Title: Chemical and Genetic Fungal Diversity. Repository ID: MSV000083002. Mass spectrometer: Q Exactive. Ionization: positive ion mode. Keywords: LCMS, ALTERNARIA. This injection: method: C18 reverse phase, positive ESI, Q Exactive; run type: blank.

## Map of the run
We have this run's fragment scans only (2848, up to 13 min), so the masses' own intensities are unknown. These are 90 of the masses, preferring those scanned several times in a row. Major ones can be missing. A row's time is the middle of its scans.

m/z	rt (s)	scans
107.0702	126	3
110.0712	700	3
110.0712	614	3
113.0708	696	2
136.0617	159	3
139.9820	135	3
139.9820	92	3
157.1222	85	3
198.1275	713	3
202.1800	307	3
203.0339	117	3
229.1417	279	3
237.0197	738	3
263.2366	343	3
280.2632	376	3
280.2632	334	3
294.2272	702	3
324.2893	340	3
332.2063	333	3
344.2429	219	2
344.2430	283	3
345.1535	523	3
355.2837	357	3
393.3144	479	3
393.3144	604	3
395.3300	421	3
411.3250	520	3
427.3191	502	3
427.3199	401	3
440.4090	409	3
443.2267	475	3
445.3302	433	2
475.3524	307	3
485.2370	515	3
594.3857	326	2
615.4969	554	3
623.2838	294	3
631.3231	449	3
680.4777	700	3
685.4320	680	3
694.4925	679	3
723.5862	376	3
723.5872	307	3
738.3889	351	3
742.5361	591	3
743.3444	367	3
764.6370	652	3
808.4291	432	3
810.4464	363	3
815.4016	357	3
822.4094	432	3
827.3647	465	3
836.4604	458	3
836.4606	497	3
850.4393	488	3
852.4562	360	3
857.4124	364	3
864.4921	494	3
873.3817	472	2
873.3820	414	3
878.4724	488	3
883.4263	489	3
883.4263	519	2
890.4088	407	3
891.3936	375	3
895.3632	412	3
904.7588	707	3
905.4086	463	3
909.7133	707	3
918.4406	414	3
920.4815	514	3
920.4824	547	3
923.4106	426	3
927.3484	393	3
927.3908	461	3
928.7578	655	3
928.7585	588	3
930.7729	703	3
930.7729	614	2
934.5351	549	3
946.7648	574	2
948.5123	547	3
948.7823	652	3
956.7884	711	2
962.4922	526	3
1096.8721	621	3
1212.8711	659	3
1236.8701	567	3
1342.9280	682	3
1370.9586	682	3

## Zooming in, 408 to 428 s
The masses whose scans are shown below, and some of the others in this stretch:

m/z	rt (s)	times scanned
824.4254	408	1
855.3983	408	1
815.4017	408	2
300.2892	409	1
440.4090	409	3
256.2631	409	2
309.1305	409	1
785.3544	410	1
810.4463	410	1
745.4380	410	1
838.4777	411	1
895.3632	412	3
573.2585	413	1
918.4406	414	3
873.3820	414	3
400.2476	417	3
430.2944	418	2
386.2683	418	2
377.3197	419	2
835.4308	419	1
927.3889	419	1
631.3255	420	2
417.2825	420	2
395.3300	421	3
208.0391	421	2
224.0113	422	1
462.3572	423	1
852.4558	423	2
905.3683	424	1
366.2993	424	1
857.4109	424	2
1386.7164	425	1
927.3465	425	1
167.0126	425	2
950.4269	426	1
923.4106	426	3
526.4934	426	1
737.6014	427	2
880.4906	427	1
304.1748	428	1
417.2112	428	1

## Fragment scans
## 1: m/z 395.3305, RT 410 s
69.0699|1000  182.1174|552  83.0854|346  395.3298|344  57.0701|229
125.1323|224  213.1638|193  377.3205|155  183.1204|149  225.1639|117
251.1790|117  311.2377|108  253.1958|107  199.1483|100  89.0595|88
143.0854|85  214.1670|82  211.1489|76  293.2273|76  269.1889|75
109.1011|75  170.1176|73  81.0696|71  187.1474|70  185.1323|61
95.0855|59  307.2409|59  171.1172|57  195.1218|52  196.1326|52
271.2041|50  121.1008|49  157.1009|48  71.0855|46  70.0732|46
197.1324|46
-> Composition C28H43O+; not identified further. Estimated probability 0.97. Class: Steroids and steroid derivatives.
Fragment ions: 57.0701 C4H9+; 69.0699 C5H9+; 71.0855 C5H11+; 81.0696 C6H9+; 83.0854 C6H11+; 95.0855 C7H11+; 109.1011 C8H13+; 121.1008 C9H13+; 125.1323 C9H17+; 143.0854 C11H11+; 157.1009 C12H13+; 171.1172 C13H15+; 185.1323 C14H17+; 187.1474 C14H19+; 197.1324 C15H17+; 199.1483 C15H19+; 213.1638 C16H21+; 225.1639 C17H21+; 251.1790 C19H23+; 269.1889 C19H25O+; 307.2409 C23H31+ (loss of C5H12O); 311.2377 C22H31O+ (loss of C6H12); 377.3205 C28H41+ (loss of H2O); 395.3298 C28H43O+ precursor

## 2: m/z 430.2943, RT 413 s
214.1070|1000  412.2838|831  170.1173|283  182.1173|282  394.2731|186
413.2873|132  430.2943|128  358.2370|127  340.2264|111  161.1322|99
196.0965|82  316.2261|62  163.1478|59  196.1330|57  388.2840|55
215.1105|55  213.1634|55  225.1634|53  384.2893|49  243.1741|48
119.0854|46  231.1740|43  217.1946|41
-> C26H39NO4, [M+H]+, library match (level 2). SMILES CCC(C)c1c(O)c(C(=O)C2C3C(C)CC(C)CC3C=CC2C2(C)OC2C)c(O)n1C.
Fragment ions: 119.0854 C9H11+; 161.1322 C12H17+; 163.1478 C12H19+; 170.1173 C9H16NO2+; 182.1173 C10H16NO2+; 196.0965 C10H14NO3+; 196.1330 C11H18NO2+; 213.1634 C16H21+; 214.1070 C10H16NO4+; 217.1946 C16H25+; 225.1634 C17H21+; 231.1740 C16H23O+; 243.1741 C17H23O+; 316.2261 C20H30NO2+; 340.2264 C22H30NO2+ (loss of C4H10O2); 358.2370 C22H32NO3+ (loss of C4H8O); 384.2893 C25H38NO2+ (loss of CH2O2); 388.2840 C24H38NO3+ (loss of C2H2O); 394.2731 C26H36NO2+ (loss of 2 H2O); 412.2838 C26H38NO3+ (loss of H2O); 430.2943 C26H40NO4+ precursor

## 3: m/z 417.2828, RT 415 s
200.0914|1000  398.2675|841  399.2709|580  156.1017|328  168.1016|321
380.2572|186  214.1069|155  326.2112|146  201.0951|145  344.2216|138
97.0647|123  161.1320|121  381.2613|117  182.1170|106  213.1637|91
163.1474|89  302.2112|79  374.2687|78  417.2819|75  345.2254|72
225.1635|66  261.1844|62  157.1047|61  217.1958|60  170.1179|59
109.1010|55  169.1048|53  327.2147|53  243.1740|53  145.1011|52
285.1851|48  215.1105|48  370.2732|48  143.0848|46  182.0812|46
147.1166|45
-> Ion C25H38NO4+, likely [M+H]+ of C25H37NO4; structure open. What was isolated is the M+1 isotope of that ion. Estimated probability 0.89.

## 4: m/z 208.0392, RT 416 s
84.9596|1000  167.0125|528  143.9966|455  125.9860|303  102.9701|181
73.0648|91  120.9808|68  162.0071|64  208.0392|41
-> Likely calcium adduct ion: CaC7H10N3O2+. Estimated probability 0.60.

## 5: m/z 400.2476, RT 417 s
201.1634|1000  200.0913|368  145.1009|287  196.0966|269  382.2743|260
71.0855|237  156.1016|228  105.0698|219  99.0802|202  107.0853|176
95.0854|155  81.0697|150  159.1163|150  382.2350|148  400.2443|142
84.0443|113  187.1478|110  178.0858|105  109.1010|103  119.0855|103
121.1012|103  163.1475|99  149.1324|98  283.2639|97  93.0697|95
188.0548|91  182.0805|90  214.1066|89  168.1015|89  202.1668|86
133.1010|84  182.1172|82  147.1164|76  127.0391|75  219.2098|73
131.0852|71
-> Ion C24H34NO4+, likely [M+H]+ of C24H33NO4; structure open. Estimated probability 0.97.
Chance of each structure for C24H33NO4 [M+H]+: CC=CC=CC1C=CC2CC(C)CCC2C1(C)C(=O)C1C(=O)NC(C(C)O)C1=O (17%); CC=CC=CC1C=CC2CC(C)CCC2C1(C)C(=O)C1=C(O)C(CO)N(C)C1=O (in silico) (7%); something else (76%)
Fragment ions: 71.0855 C5H11+; 81.0697 C6H9+; 84.0443 C4H6NO+; 93.0697 C7H9+; 95.0854 C7H11+; 99.0802 C6H11O+; 105.0698 C8H9+; 107.0853 C8H11+; 109.1010 C8H13+; 119.0855 C9H11+; 121.1012 C9H13+; 127.0391 C6H7O3+; 131.0852 C10H11+; 133.1010 C10H13+; 145.1009 C11H13+; 147.1164 C11H15+; 149.1324 C11H17+; 156.1016 C8H14NO2+; 159.1163 C12H15+; 163.1475 C12H19+; 168.1015 C9H14NO2+; 178.0858 C10H12NO2+; 182.0805 C9H12NO3+; 182.1172 C10H16NO2+; 187.1478 C14H19+; 196.0966 C10H14NO3+; 200.0913 C9H14NO4+; 201.1634 C15H21+; 214.1066 C10H16NO4+; 219.2098 C16H27+; 400.2443 C24H34NO4+ precursor

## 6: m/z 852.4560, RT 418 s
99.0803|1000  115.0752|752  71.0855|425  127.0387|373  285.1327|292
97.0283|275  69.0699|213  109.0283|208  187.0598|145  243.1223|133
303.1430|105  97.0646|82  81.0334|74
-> Tentative composition C40H70NO18+. Another ion of the same compound would help confirm this. Estimated probability 0.68.
Fragment ions: 69.0699 C5H9+; 71.0855 C5H11+; 81.0334 C5H5O+; 97.0283 C5H5O2+; 97.0646 C6H9O+; 99.0803 C6H11O+; 109.0283 C6H5O2+; 115.0752 C6H11O2+; 127.0387 C6H7O3+; 187.0598 C8H11O5+; 243.1223 C12H19O5+; 285.1327 C14H21O6+; 303.1430 C14H23O7+

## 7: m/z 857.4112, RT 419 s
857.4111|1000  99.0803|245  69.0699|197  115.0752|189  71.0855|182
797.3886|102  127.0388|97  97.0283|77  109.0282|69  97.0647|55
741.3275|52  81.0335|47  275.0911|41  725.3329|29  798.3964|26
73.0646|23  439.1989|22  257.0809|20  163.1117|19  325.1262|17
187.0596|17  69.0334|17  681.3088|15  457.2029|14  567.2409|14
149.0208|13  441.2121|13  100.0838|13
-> Tentative composition C40H66NaO18+. Another ion of the same compound would help confirm this. Estimated probability 0.73.
Fragment ions: 69.0334 C4H5O+; 69.0699 C5H9+; 71.0855 C5H11+; 73.0646 C4H9O+; 81.0335 C5H5O+; 97.0283 C5H5O2+; 97.0647 C6H9O+; 99.0803 C6H11O+; 109.0282 C6H5O2+; 115.0752 C6H11O2+; 127.0388 C6H7O3+; 149.0208 C6H6NaO3+; 163.1117 C11H15O+; 187.0596 C8H11O5+; 257.0809 C15H13O4+; 275.0911 C15H15O5+; 325.1262 C14H22NaO7+; 441.2121 C22H33O9+; 457.2029 C20H34NaO10+; 681.3088 C32H50NaO14+; 725.3329 C34H54NaO15+; 741.3275 C34H54NaO16+; 857.4111 C40H66NaO18+ precursor

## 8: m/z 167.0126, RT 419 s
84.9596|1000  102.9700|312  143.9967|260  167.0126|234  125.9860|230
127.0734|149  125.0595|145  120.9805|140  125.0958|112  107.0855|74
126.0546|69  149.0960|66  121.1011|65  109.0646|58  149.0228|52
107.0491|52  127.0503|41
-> Reads as inorganic or metal-containing ion. Estimated probability 0.80.

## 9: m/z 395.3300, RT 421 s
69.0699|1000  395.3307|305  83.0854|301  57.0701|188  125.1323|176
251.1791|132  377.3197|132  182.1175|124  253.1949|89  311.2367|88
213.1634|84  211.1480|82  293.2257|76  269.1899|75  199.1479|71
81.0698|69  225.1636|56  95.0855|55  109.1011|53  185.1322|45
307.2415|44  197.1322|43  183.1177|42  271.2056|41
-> Composition C28H43O+; not identified further. Estimated probability 1.00. Class: Steroids and steroid derivatives.
Fragment ions: 57.0701 C4H9+; 69.0699 C5H9+; 81.0698 C6H9+; 83.0854 C6H11+; 95.0855 C7H11+; 109.1011 C8H13+; 125.1323 C9H17+; 185.1322 C14H17+; 197.1322 C15H17+; 199.1479 C15H19+; 211.1480 C16H19+; 213.1634 C16H21+; 225.1636 C17H21+; 251.1791 C19H23+; 253.1949 C19H25+; 269.1899 C19H25O+; 271.2056 C19H27O+; 293.2257 C22H29+; 307.2415 C23H31+ (loss of C5H12O); 311.2367 C22H31O+ (loss of C6H12); 377.3197 C28H41+ (loss of H2O); 395.3307 C28H43O+ precursor

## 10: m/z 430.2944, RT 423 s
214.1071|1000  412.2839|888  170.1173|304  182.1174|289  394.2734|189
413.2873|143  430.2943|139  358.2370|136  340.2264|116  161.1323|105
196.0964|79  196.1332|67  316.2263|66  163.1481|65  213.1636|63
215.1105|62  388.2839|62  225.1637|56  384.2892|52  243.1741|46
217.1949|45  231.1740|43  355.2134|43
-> [M+H]+ of C26H39NO4; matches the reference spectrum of CCC(C)c1c(O)c(C(=O)C2C3C(C)CC(C)CC3C=CC2C2(C)OC2C)c(O)n1C. Isomers are not excluded.
Fragment ions: 161.1323 C12H17+; 163.1481 C12H19+; 170.1173 C9H16NO2+; 182.1174 C10H16NO2+; 196.0964 C10H14NO3+; 196.1332 C11H18NO2+; 213.1636 C16H21+; 214.1071 C10H16NO4+; 217.1949 C16H25+; 225.1637 C17H21+; 231.1740 C16H23O+; 243.1741 C17H23O+; 316.2263 C20H30NO2+; 340.2264 C22H30NO2+ (loss of C4H10O2); 358.2370 C22H32NO3+ (loss of C4H8O); 384.2892 C25H38NO2+ (loss of CH2O2); 388.2839 C24H38NO3+ (loss of C2H2O); 394.2734 C26H36NO2+ (loss of 2 H2O); 412.2839 C26H38NO3+ (loss of H2O); 430.2943 C26H40NO4+ precursor

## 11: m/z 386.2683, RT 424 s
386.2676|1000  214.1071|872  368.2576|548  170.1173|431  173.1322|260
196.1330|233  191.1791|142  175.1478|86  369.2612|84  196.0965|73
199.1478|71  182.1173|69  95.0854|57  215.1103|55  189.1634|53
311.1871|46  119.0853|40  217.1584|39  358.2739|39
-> Ion C24H36NO3+, likely [M+H]+ of C24H35NO3; structure open. Estimated probability 0.92.
Fragment ions: 95.0854 C7H11+; 119.0853 C9H11+; 170.1173 C9H16NO2+; 173.1322 C13H17+; 175.1478 C13H19+; 182.1173 C10H16NO2+; 189.1634 C14H21+; 191.1791 C14H23+; 196.0965 C10H14NO3+; 196.1330 C11H18NO2+; 199.1478 C15H19+; 217.1584 C15H21O+; 358.2739 C23H36NO2+ (loss of CO); 368.2576 C24H34NO2+ (loss of H2O); 386.2676 C24H36NO3+ precursor

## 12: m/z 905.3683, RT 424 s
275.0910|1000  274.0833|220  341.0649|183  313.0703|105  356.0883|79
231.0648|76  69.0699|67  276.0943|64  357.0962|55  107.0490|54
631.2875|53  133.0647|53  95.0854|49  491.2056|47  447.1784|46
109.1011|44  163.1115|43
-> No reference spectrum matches. No confident formula. By mass alone: 107.0490 C7H7O+, 69.0699 C5H9+.

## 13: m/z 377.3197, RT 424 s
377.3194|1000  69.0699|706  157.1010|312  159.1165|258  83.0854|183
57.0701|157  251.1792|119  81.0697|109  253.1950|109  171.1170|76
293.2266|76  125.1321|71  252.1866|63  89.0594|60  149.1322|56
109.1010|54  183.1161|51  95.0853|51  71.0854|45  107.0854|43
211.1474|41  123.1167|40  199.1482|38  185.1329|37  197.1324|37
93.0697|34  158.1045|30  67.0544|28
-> Composition C28H41+; not identified further. Estimated probability 0.99.
Fragment ions: 57.0701 C4H9+; 67.0544 C5H7+; 69.0699 C5H9+; 71.0854 C5H11+; 81.0697 C6H9+; 83.0854 C6H11+; 93.0697 C7H9+; 95.0853 C7H11+; 107.0854 C8H11+; 109.1010 C8H13+; 123.1167 C9H15+; 125.1321 C9H17+; 149.1322 C11H17+; 157.1010 C12H13+; 159.1165 C12H15+; 171.1170 C13H15+; 183.1161 C14H15+; 185.1329 C14H17+; 197.1324 C15H17+; 199.1482 C15H19+; 211.1474 C16H19+; 251.1792 C19H23+; 253.1950 C19H25+; 293.2266 C22H29+ (loss of C6H12); 377.3194 C28H41+ precursor

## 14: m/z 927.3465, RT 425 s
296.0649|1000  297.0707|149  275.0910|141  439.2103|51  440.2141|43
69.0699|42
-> Tentative composition C44H55N4O18+.

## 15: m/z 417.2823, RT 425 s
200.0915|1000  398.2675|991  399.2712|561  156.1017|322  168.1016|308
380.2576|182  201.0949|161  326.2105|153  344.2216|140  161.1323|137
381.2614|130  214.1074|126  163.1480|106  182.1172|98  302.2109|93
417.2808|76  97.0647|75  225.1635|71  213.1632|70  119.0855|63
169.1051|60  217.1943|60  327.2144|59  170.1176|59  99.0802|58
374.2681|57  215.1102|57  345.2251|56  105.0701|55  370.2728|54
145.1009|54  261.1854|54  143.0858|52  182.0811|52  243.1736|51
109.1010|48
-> Ion C25H38NO4+, likely [M+H]+ of C25H37NO4; structure open. What was isolated is the M+1 isotope of that ion. Estimated probability 0.90.

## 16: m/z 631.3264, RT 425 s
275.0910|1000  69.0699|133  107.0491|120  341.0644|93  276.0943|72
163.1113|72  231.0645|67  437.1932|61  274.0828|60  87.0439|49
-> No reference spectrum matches. No confident formula. By mass alone: 163.1113 C11H15O+, 107.0491 C7H7O+, 69.0699 C5H9+.

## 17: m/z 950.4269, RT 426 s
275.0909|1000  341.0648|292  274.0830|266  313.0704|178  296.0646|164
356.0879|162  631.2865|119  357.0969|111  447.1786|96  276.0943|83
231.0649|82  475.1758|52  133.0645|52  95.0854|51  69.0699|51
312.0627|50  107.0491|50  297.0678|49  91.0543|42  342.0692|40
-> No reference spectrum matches. No confident formula. By mass alone: 95.0854 C7H11+, 69.0699 C5H9+.

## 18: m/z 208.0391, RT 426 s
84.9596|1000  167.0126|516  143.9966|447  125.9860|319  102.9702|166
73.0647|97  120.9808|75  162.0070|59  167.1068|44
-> Likely calcium adduct ion: CaC7H10N3O2+. This scan alone may not settle the call. Estimated probability 0.79.

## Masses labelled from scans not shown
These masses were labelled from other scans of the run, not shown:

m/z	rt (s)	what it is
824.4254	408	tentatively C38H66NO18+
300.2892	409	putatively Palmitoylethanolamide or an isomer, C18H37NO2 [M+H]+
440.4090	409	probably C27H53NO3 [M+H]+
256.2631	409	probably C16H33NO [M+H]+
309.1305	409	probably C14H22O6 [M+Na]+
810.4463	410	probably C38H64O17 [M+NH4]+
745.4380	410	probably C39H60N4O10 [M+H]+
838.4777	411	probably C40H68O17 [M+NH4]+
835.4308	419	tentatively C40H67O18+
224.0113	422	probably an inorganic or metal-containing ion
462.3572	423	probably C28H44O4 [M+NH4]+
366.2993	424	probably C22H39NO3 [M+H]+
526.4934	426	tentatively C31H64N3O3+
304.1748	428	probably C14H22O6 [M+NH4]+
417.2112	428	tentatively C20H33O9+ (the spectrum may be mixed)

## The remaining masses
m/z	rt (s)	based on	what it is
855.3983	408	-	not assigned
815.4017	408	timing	probably [M+Na]+ of the molecule that gives 810.4463 (C38H64O17)
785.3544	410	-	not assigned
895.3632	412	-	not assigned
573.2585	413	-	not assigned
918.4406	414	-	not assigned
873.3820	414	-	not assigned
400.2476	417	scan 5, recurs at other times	probably C24H33NO4 [M+H]+ (perhaps background, or a peak's tail)
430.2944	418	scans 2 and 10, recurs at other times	putatively CCC(C)c1c(O)c(C(=O)C2C3C(C)CC(C)CC3C=CC2C2(C)OC2C)c(O)n1C, C26H39NO4 [M+H]+ (perhaps background, or a peak's tail)
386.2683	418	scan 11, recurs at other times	probably C24H35NO3 [M+H]+ (perhaps background, or a peak's tail)
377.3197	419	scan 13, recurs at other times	C28H41+ (perhaps background, or a peak's tail)
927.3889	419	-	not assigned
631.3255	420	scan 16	not assigned
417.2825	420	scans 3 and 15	perhaps an isotope peak of C25H38NO4+
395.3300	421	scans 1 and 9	C28H43O+
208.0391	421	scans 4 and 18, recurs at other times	probably a calcium adduct ion (perhaps background, or a peak's tail)
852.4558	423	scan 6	tentatively C40H70NO18+
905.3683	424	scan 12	not assigned
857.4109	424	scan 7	tentatively C40H66NaO18+
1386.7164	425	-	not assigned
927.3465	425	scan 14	tentatively C44H55N4O18+
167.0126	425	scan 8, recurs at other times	probably an inorganic or metal-containing ion (perhaps background, or a peak's tail)
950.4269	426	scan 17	not assigned
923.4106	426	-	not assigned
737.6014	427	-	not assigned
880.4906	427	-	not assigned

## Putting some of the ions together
- At 410 s, 2 masses probably come from one molecule, C38H64O17: 810.4463 [M+NH4]+ and 815.4017 [M+Na]+.